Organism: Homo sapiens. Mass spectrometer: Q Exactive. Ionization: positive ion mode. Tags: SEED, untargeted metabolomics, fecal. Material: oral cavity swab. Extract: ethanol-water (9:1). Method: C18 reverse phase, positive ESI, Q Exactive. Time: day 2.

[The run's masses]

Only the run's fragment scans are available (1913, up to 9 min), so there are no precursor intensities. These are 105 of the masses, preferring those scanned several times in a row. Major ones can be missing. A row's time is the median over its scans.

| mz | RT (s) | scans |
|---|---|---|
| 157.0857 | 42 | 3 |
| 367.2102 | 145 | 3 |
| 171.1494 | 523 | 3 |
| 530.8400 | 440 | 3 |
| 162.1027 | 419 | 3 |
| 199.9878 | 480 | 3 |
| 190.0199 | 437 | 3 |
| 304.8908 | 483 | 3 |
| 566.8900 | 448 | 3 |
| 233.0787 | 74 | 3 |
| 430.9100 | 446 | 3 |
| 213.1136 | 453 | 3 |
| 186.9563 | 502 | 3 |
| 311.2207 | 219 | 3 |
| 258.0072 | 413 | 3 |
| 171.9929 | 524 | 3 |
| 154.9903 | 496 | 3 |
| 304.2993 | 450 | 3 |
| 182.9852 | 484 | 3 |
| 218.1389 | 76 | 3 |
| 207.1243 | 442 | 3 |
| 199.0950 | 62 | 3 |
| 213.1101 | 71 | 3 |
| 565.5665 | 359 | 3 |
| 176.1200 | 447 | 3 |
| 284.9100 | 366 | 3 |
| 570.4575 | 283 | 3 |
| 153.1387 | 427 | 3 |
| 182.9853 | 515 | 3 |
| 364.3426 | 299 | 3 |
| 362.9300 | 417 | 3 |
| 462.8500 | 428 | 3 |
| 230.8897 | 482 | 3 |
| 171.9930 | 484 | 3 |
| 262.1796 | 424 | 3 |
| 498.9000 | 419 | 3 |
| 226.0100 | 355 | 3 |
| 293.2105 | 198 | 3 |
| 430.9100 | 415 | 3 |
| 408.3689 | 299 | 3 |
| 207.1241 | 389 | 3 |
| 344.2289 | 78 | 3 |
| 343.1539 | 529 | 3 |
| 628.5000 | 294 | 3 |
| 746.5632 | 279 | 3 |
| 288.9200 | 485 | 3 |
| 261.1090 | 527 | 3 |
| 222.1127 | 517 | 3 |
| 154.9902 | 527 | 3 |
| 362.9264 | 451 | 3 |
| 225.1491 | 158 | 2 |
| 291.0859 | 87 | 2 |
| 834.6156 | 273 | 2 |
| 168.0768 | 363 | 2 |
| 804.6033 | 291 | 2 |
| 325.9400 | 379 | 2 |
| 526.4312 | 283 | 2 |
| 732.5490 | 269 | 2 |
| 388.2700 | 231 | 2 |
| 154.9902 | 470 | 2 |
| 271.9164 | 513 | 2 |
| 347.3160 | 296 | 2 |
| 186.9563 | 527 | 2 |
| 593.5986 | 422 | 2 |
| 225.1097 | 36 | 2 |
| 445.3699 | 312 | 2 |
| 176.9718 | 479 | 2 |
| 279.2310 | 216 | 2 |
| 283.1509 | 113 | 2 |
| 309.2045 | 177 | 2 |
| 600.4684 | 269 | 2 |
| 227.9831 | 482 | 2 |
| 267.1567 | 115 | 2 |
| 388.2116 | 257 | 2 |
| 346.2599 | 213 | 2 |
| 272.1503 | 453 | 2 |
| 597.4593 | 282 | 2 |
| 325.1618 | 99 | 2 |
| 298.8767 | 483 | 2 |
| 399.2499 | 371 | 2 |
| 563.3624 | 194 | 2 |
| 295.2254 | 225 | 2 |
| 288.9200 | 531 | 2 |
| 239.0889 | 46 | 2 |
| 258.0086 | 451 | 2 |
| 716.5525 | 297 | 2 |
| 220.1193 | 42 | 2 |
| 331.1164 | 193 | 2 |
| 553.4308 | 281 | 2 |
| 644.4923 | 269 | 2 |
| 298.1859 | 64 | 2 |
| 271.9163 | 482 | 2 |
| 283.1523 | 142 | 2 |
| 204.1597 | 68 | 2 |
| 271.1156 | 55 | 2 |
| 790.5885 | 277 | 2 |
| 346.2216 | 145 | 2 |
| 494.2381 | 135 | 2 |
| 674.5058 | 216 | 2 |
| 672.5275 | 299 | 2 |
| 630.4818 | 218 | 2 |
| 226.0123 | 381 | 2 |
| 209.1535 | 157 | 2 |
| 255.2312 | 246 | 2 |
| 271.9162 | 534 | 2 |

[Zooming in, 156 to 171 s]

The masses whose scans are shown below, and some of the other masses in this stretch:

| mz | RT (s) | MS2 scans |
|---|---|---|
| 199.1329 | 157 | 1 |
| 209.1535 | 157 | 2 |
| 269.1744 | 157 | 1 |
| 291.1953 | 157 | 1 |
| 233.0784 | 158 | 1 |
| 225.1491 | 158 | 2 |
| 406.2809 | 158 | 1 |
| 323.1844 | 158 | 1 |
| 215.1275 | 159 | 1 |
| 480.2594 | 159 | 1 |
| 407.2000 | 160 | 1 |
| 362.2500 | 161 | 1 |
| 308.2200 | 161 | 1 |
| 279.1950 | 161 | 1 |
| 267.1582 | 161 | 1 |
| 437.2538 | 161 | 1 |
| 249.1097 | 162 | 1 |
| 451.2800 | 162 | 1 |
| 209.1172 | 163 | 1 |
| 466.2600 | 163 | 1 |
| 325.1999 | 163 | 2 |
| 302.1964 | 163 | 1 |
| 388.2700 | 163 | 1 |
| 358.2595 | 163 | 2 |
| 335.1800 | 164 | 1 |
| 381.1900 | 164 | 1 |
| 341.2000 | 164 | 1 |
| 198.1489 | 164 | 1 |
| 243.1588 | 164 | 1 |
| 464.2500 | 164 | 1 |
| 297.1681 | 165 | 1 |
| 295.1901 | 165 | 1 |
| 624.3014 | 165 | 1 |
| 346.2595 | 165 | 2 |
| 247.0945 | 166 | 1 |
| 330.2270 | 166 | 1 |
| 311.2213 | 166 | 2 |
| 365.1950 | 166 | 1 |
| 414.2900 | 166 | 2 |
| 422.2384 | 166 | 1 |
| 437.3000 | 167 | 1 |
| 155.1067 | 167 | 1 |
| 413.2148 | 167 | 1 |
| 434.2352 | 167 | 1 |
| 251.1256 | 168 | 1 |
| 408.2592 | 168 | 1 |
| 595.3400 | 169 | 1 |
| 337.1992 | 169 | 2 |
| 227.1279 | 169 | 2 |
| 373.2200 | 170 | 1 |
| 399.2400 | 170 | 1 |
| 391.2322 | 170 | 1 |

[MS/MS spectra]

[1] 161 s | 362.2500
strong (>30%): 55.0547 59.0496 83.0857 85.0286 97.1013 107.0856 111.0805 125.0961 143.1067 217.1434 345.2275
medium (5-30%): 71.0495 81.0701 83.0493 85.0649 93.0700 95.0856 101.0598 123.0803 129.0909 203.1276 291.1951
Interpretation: Small ions: 107.0856 C8H11+, 97.1013 C7H13+, 95.0856 C7H11+, 93.0700 C7H9+, 85.0286 C4H5O2+, 83.0857 C6H11+, 81.0701 C6H9+, 71.0495 C4H7O+, 59.0496 C3H7O+, 55.0547 C4H7+.

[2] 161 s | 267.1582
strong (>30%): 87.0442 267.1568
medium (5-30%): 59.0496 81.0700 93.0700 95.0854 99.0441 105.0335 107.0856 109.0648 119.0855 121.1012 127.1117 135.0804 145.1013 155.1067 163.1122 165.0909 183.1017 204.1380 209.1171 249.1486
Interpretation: Precursor loses H2O to 249.1486, C6H10O4 to 121.1012. Candidate ion formulas, none certain: C15H23O4+, score 0.88. Assuming C15H23O4+: fragments: 249.1486 C15H21O3+, 209.1171 C12H17O3+, 183.1017 C10H15O3+, 165.0909 C10H13O2+, 163.1122 C11H15O+, 155.1067 C9H15O2+, 145.1013 C11H13+, 135.0804 C9H11O+, 127.1117 C8H15O+, 121.1012 C9H13+, 119.0855 C9H11+, 109.0648 C7H9O+, 107.0856 C8H11+, 105.0335 C7H5O+, 99.0441 C5H7O2+, 95.0854 C7H11+, 93.0700 C7H9+, 87.0442 C4H7O2+, 81.0700 C6H9+, 59.0496 C3H7O+. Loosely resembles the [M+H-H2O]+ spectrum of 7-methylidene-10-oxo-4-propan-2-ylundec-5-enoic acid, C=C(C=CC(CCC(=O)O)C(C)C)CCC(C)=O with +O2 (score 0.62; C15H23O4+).

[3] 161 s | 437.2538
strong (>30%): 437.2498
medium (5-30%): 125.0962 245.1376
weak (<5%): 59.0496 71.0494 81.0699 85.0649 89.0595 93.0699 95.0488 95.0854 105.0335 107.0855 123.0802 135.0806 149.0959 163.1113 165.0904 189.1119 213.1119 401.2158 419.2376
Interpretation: Ion formula probably C24H38NO4S+. What was isolated is the M+1 isotope of that ion.

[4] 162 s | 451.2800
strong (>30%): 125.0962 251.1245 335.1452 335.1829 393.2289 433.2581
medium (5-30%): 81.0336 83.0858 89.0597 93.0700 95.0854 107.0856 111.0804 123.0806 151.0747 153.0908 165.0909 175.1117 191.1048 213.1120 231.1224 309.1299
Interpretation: Small ions: 107.0856 C8H11+, 95.0854 C7H11+, 93.0700 C7H9+, 89.0597 C4H9O2+, 83.0858 C6H11+.

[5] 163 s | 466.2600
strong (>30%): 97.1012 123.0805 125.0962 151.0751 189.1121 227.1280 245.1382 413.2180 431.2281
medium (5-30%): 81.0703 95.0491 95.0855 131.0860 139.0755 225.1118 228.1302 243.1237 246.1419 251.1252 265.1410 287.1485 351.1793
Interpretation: Small ions: 131.0860 C10H11+, 97.1012 C7H13+, 95.0855 C7H11+, 81.0703 C6H9+.

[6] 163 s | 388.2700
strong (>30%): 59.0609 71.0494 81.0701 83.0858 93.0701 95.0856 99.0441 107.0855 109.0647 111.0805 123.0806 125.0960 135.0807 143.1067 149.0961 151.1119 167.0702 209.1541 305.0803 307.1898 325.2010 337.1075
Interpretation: Ion formula probably C20H38NO6+.
Assigned peaks:
m/z 71.0494 C4H7O+
m/z 81.0701 C6H9+
m/z 83.0858 C6H11+
m/z 93.0701 C7H9+
m/z 95.0856 C7H11+
m/z 99.0441 C5H7O2+
m/z 107.0855 C8H11+
m/z 109.0647 C7H9O+
m/z 111.0805 C7H11O+
m/z 123.0806 C8H11O+
m/z 125.0960 C8H13O+
m/z 135.0807 C9H11O+
m/z 143.1067 C8H15O2+
m/z 149.0961 C10H13O+
m/z 151.1119 C10H15O+
m/z 167.0702 C9H11O3+
m/z 209.1541 C13H21O2+
m/z 307.1898 C18H27O4+
m/z 325.2010 C18H29O5+

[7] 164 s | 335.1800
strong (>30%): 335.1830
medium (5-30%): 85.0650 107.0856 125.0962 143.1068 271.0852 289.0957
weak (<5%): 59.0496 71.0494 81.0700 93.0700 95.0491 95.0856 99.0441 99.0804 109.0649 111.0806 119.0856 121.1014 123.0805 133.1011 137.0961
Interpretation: Small ions: 133.1011 C10H13+, 121.1014 C9H13+, 119.0856 C9H11+, 107.0856 C8H11+, 95.0856 C7H11+, 93.0700 C7H9+, 81.0700 C6H9+, 71.0494 C4H7O+, 59.0496 C3H7O+.

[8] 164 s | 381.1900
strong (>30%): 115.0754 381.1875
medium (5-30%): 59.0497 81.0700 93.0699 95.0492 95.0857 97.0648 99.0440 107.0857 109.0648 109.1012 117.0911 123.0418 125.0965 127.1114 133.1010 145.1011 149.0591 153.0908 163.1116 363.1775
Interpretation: Ion formula probably C18H30NaO7+. Another ion of the same compound would help confirm this.
Assigned peaks:
m/z 59.0497 C3H7O+
m/z 81.0700 C6H9+
m/z 93.0699 C7H9+
m/z 95.0492 C6H7O+
m/z 95.0857 C7H11+
m/z 97.0648 C6H9O+
m/z 99.0440 C5H7O2+
m/z 107.0857 C8H11+
m/z 109.0648 C7H9O+
m/z 109.1012 C8H13+
m/z 115.0754 C6H11O2+
m/z 117.0911 C6H13O2+
m/z 123.0418 C5H8NaO2+
m/z 125.0965 C8H13O+
m/z 127.1114 C8H15O+
m/z 133.1010 C10H13+
m/z 145.1011 C11H13+
m/z 149.0591 C9H9O2+
m/z 153.0908 C9H13O2+
m/z 163.1116 C11H15O+
m/z 363.1775 C18H28NaO6+ (H2O lost)
m/z 381.1875 C18H30NaO7+ (precursor)

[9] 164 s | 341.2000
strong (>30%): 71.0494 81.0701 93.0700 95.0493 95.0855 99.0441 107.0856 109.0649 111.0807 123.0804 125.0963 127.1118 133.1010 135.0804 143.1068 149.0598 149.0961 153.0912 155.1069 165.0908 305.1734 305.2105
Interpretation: Small ions: 133.1010 C10H13+, 111.0807 C7H11O+, 107.0856 C8H11+, 95.0855 C7H11+, 93.0700 C7H9+, 81.0701 C6H9+, 71.0494 C4H7O+.

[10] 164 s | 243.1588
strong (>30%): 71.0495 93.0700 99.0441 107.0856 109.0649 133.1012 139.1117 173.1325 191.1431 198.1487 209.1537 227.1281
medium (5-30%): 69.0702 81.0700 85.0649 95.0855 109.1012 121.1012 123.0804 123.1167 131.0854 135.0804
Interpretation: Ion C13H23O4+, likely [M+H]+ of C13H22O4; structure open.
Assigned peaks:
m/z 69.0702 C5H9+
m/z 71.0495 C4H7O+
m/z 81.0700 C6H9+
m/z 85.0649 C5H9O+
m/z 93.0700 C7H9+
m/z 95.0855 C7H11+
m/z 99.0441 C5H7O2+
m/z 107.0856 C8H11+
m/z 109.0649 C7H9O+
m/z 109.1012 C8H13+
m/z 121.1012 C9H13+
m/z 123.0804 C8H11O+
m/z 123.1167 C9H15+
m/z 131.0854 C10H11+
m/z 133.1012 C10H13+
m/z 139.1117 C9H15O+
m/z 227.1281 C12H19O4+ (CH4 lost)

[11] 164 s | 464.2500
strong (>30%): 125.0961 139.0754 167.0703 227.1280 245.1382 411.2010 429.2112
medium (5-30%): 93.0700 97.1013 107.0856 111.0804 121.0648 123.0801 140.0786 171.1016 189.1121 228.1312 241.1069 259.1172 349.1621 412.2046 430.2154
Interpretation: Ion C21H38NO10+, likely [M+NH4]+ of C21H34O10; structure open. A better scan would help confirm this.
Assigned peaks:
m/z 93.0700 C7H9+
m/z 97.1013 C7H13+
m/z 107.0856 C8H11+
m/z 111.0804 C7H11O+
m/z 121.0648 C8H9O+
m/z 123.0801 C8H11O+
m/z 125.0961 C8H13O+
m/z 139.0754 C8H11O2+
m/z 167.0703 C9H11O3+
m/z 171.1016 C9H15O3+
m/z 189.1121 C9H17O4+
m/z 227.1280 C12H19O4+
m/z 241.1069 C12H17O5+
m/z 245.1382 C12H21O5+
m/z 259.1172 C12H19O6+
m/z 411.2010 C21H31O8+ (2 H2O + NH3 lost)
m/z 429.2112 C21H33O9+ (H2O + NH3 lost)

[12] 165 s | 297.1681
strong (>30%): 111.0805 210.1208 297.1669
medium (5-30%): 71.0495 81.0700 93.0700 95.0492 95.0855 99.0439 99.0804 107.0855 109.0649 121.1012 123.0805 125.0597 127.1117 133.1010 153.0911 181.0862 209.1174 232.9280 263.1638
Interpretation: Small ions: 133.1010 C10H13+, 121.1012 C9H13+, 107.0855 C8H11+, 95.0855 C7H11+, 93.0700 C7H9+, 81.0700 C6H9+, 71.0495 C4H7O+.

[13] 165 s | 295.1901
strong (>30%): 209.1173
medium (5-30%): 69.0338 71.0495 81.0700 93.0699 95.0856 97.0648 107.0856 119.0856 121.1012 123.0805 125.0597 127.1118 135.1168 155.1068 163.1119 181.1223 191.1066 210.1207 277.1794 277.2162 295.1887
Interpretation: Ion C17H27O4+, likely [M+H]+ of C17H26O4; structure open.
Assigned peaks:
m/z 69.0338 C4H5O+
m/z 71.0495 C4H7O+
m/z 81.0700 C6H9+
m/z 93.0699 C7H9+
m/z 95.0856 C7H11+
m/z 97.0648 C6H9O+
m/z 107.0856 C8H11+
m/z 119.0856 C9H11+
m/z 121.1012 C9H13+
m/z 123.0805 C8H11O+
m/z 125.0597 C7H9O2+
m/z 127.1118 C8H15O+
m/z 135.1168 C10H15+
m/z 155.1068 C9H15O2+
m/z 163.1119 C11H15O+
m/z 181.1223 C11H17O2+
m/z 191.1066 C12H15O2+
m/z 209.1173 C12H17O3+ (C5H10O lost)
m/z 277.1794 C17H25O3+ (H2O lost)
m/z 295.1887 C17H27O4+ (precursor)

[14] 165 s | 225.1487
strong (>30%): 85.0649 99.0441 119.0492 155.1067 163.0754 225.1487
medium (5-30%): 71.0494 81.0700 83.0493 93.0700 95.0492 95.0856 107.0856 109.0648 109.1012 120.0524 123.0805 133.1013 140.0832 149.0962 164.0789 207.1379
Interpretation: Ion C13H21O3+, likely [M+H]+ of C13H20O3; structure open.
Assigned peaks:
m/z 71.0494 C4H7O+
m/z 81.0700 C6H9+
m/z 83.0493 C5H7O+
m/z 85.0649 C5H9O+
m/z 93.0700 C7H9+
m/z 95.0492 C6H7O+
m/z 95.0856 C7H11+
m/z 99.0441 C5H7O2+
m/z 107.0856 C8H11+
m/z 109.0648 C7H9O+
m/z 109.1012 C8H13+
m/z 119.0492 C8H7O+
m/z 123.0805 C8H11O+
m/z 133.1013 C10H13+ (C3H8O3 lost)
m/z 149.0962 C10H13O+ (C3H8O2 lost)
m/z 155.1067 C9H15O2+ (C4H6O lost)
m/z 163.0754 C10H11O2+
m/z 207.1379 C13H19O2+ (H2O lost)
m/z 225.1487 C13H21O3+ (precursor)

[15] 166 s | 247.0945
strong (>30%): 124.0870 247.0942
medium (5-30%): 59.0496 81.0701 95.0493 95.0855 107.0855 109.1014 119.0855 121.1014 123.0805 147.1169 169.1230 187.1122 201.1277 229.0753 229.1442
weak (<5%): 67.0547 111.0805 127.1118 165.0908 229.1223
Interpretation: Ion C12H16NaO4+, likely [M+Na]+ of C12H16O4; structure open.

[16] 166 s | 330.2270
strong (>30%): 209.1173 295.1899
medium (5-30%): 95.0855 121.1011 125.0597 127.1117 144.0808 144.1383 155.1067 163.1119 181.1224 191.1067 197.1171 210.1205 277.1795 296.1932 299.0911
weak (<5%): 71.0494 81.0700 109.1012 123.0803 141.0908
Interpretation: Ion C17H32NO5+, likely [M+NH4]+ of C17H28O5; structure open. Much of the strong signal is not assigned to this ion.

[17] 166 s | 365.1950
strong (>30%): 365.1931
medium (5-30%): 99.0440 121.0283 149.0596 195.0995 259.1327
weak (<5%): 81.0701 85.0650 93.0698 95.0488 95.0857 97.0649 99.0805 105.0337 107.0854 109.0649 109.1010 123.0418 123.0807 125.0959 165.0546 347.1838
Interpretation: Precursor loses H2O to 347.1838. Small ions: 123.0807 C8H11O+, 109.1010 C8H13+, 107.0854 C8H11+, 95.0857 C7H11+, 93.0698 C7H9+, 81.0701 C6H9+. Candidate ion formulas, none certain: C18H30NaO6+, score 0.24.

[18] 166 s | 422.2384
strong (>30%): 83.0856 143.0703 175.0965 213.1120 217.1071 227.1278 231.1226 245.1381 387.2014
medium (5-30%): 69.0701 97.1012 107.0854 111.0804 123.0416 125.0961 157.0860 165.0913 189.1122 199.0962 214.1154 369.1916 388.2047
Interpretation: Ion formula probably C19H36NO9+.
Assigned peaks:
m/z 69.0701 C5H9+
m/z 83.0856 C6H11+
m/z 97.1012 C7H13+
m/z 107.0854 C8H11+
m/z 111.0804 C7H11O+
m/z 125.0961 C8H13O+
m/z 143.0703 C7H11O3+
m/z 157.0860 C8H13O3+
m/z 165.0913 C10H13O2+
m/z 175.0965 C8H15O4+
m/z 189.1122 C9H17O4+
m/z 199.0962 C10H15O4+
m/z 213.1120 C11H17O4+
m/z 217.1071 C10H17O5+
m/z 227.1278 C12H19O4+
m/z 231.1226 C11H19O5+
m/z 245.1381 C12H21O5+
m/z 369.1916 C19H29O7+ (2 H2O + NH3 lost)
m/z 387.2014 C19H31O8+ (H2O + NH3 lost)

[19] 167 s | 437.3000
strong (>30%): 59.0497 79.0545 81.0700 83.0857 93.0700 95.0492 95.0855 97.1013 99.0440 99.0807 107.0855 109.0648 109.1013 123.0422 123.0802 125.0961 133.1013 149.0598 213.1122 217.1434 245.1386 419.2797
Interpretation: Small ions: 133.1013 C10H13+, 109.1013 C8H13+, 107.0855 C8H11+, 99.0807 C6H11O+, 97.1013 C7H13+, 95.0855 C7H11+, 93.0700 C7H9+, 83.0857 C6H11+, 81.0700 C6H9+, 79.0545 C6H7+, 59.0497 C3H7O+.

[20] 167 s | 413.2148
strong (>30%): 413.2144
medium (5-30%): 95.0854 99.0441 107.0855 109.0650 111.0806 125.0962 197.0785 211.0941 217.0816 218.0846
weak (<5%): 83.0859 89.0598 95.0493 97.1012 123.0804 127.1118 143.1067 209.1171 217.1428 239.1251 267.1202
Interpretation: Ion C19H34NaO8+, likely [M+Na]+ of C19H34O8; structure open. A better scan would help confirm this.
Assigned peaks:
m/z 83.0859 C6H11+
m/z 89.0598 C4H9O2+
m/z 95.0493 C6H7O+
m/z 95.0854 C7H11+
m/z 97.1012 C7H13+
m/z 99.0441 C5H7O2+
m/z 107.0855 C8H11+
m/z 109.0650 C7H9O+
m/z 111.0806 C7H11O+
m/z 123.0804 C8H11O+
m/z 125.0962 C8H13O+
m/z 127.1118 C8H15O+
m/z 143.1067 C8H15O2+
m/z 197.0785 C8H14NaO4+
m/z 209.1171 C12H17O3+
m/z 211.0941 C9H16NaO4+
m/z 217.1428 C11H21O4+
m/z 239.1251 C11H20NaO4+
m/z 267.1202 C12H20NaO5+
m/z 413.2144 C19H34NaO8+ (precursor)

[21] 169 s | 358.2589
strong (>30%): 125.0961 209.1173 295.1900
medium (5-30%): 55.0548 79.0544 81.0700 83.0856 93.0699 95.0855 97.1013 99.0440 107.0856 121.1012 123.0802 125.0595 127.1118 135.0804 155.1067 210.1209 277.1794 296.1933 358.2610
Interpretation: Ion C19H36NO5+, likely [M+NH4]+ of C19H32O5; structure open. A better scan would help confirm this.
Assigned peaks:
m/z 55.0548 C4H7+
m/z 79.0544 C6H7+
m/z 81.0700 C6H9+
m/z 83.0856 C6H11+
m/z 93.0699 C7H9+
m/z 95.0855 C7H11+
m/z 97.1013 C7H13+
m/z 99.0440 C5H7O2+
m/z 107.0856 C8H11+
m/z 121.1012 C9H13+
m/z 123.0802 C8H11O+
m/z 125.0595 C7H9O2+
m/z 125.0961 C8H13O+
m/z 127.1118 C8H15O+
m/z 135.0804 C9H11O+
m/z 155.1067 C9H15O2+
m/z 277.1794 C17H25O3+
m/z 295.1900 C17H27O4+
m/z 358.2610 C19H36NO5+ (precursor)

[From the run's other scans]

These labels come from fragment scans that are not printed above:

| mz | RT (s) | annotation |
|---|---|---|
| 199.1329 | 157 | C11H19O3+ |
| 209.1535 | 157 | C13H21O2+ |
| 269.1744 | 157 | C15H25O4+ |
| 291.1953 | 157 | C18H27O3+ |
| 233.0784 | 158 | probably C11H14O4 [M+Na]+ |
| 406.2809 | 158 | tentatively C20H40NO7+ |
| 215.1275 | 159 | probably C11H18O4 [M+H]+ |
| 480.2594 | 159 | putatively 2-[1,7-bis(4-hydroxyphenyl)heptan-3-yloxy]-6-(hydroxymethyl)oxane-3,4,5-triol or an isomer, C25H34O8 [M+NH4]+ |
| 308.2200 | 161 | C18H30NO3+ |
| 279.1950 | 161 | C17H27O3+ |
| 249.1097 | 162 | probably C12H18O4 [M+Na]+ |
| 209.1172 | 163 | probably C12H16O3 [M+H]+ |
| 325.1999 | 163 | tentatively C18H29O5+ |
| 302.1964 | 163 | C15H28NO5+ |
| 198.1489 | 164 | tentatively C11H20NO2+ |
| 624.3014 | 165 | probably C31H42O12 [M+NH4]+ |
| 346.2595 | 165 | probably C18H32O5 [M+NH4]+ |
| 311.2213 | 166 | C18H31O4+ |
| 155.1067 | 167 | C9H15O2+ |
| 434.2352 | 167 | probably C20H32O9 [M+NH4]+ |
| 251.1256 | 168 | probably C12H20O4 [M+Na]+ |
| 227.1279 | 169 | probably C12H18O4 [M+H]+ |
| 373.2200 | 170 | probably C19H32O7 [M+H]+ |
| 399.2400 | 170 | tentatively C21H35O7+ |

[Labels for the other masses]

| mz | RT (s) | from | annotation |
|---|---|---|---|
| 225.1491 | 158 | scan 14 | probably C13H20O3 [M+H]+ |
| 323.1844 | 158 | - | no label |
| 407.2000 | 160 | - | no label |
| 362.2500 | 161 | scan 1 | no label |
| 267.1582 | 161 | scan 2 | no label |
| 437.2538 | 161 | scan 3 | perhaps an isotope peak of C24H38NO4S+ |
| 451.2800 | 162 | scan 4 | no label |
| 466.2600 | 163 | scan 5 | no label |
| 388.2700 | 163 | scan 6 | tentatively C20H38NO6+ |
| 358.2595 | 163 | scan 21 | probably C19H32O5 [M+NH4]+ |
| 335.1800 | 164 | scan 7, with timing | probably [M+Na]+ of the molecule that gives 330.2270 (C17H28O5) |
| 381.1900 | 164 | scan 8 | tentatively C18H30NaO7+ |
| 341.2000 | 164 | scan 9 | no label |
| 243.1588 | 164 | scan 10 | probably C13H22O4 [M+H]+ |
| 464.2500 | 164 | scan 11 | probably C21H34O10 [M+NH4]+ |
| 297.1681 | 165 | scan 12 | no label |
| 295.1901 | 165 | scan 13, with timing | probably [M+H-H2O]+ of the molecule that gives 330.2270 (C17H28O5) |
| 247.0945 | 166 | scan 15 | probably C12H16O4 [M+Na]+ |
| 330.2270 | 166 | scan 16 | probably C17H28O5 [M+NH4]+ (the spectrum may be mixed) |
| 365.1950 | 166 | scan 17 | no label |
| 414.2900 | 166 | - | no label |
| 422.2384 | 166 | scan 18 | tentatively C19H36NO9+ |
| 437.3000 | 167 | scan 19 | no label |
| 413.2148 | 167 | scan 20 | probably C19H34O8 [M+Na]+ |
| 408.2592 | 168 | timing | probably [M+NH4]+ of the molecule that gives 413.2148 (C19H34O8) |
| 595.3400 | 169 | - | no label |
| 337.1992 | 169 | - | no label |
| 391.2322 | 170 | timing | probably [M+H]+ of the molecule that gives 413.2148 (C19H34O8) |

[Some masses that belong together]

- At 166 s, 3 masses probably come from one molecule, C17H28O5: 330.2270 [M+NH4]+, 335.1800 [M+Na]+ and 295.1901 [M+H-H2O]+.
- At 167 s, 3 masses probably come from one molecule, C19H34O8: 413.2148 [M+Na]+, 391.2322 [M+H]+ and 408.2592 [M+NH4]+.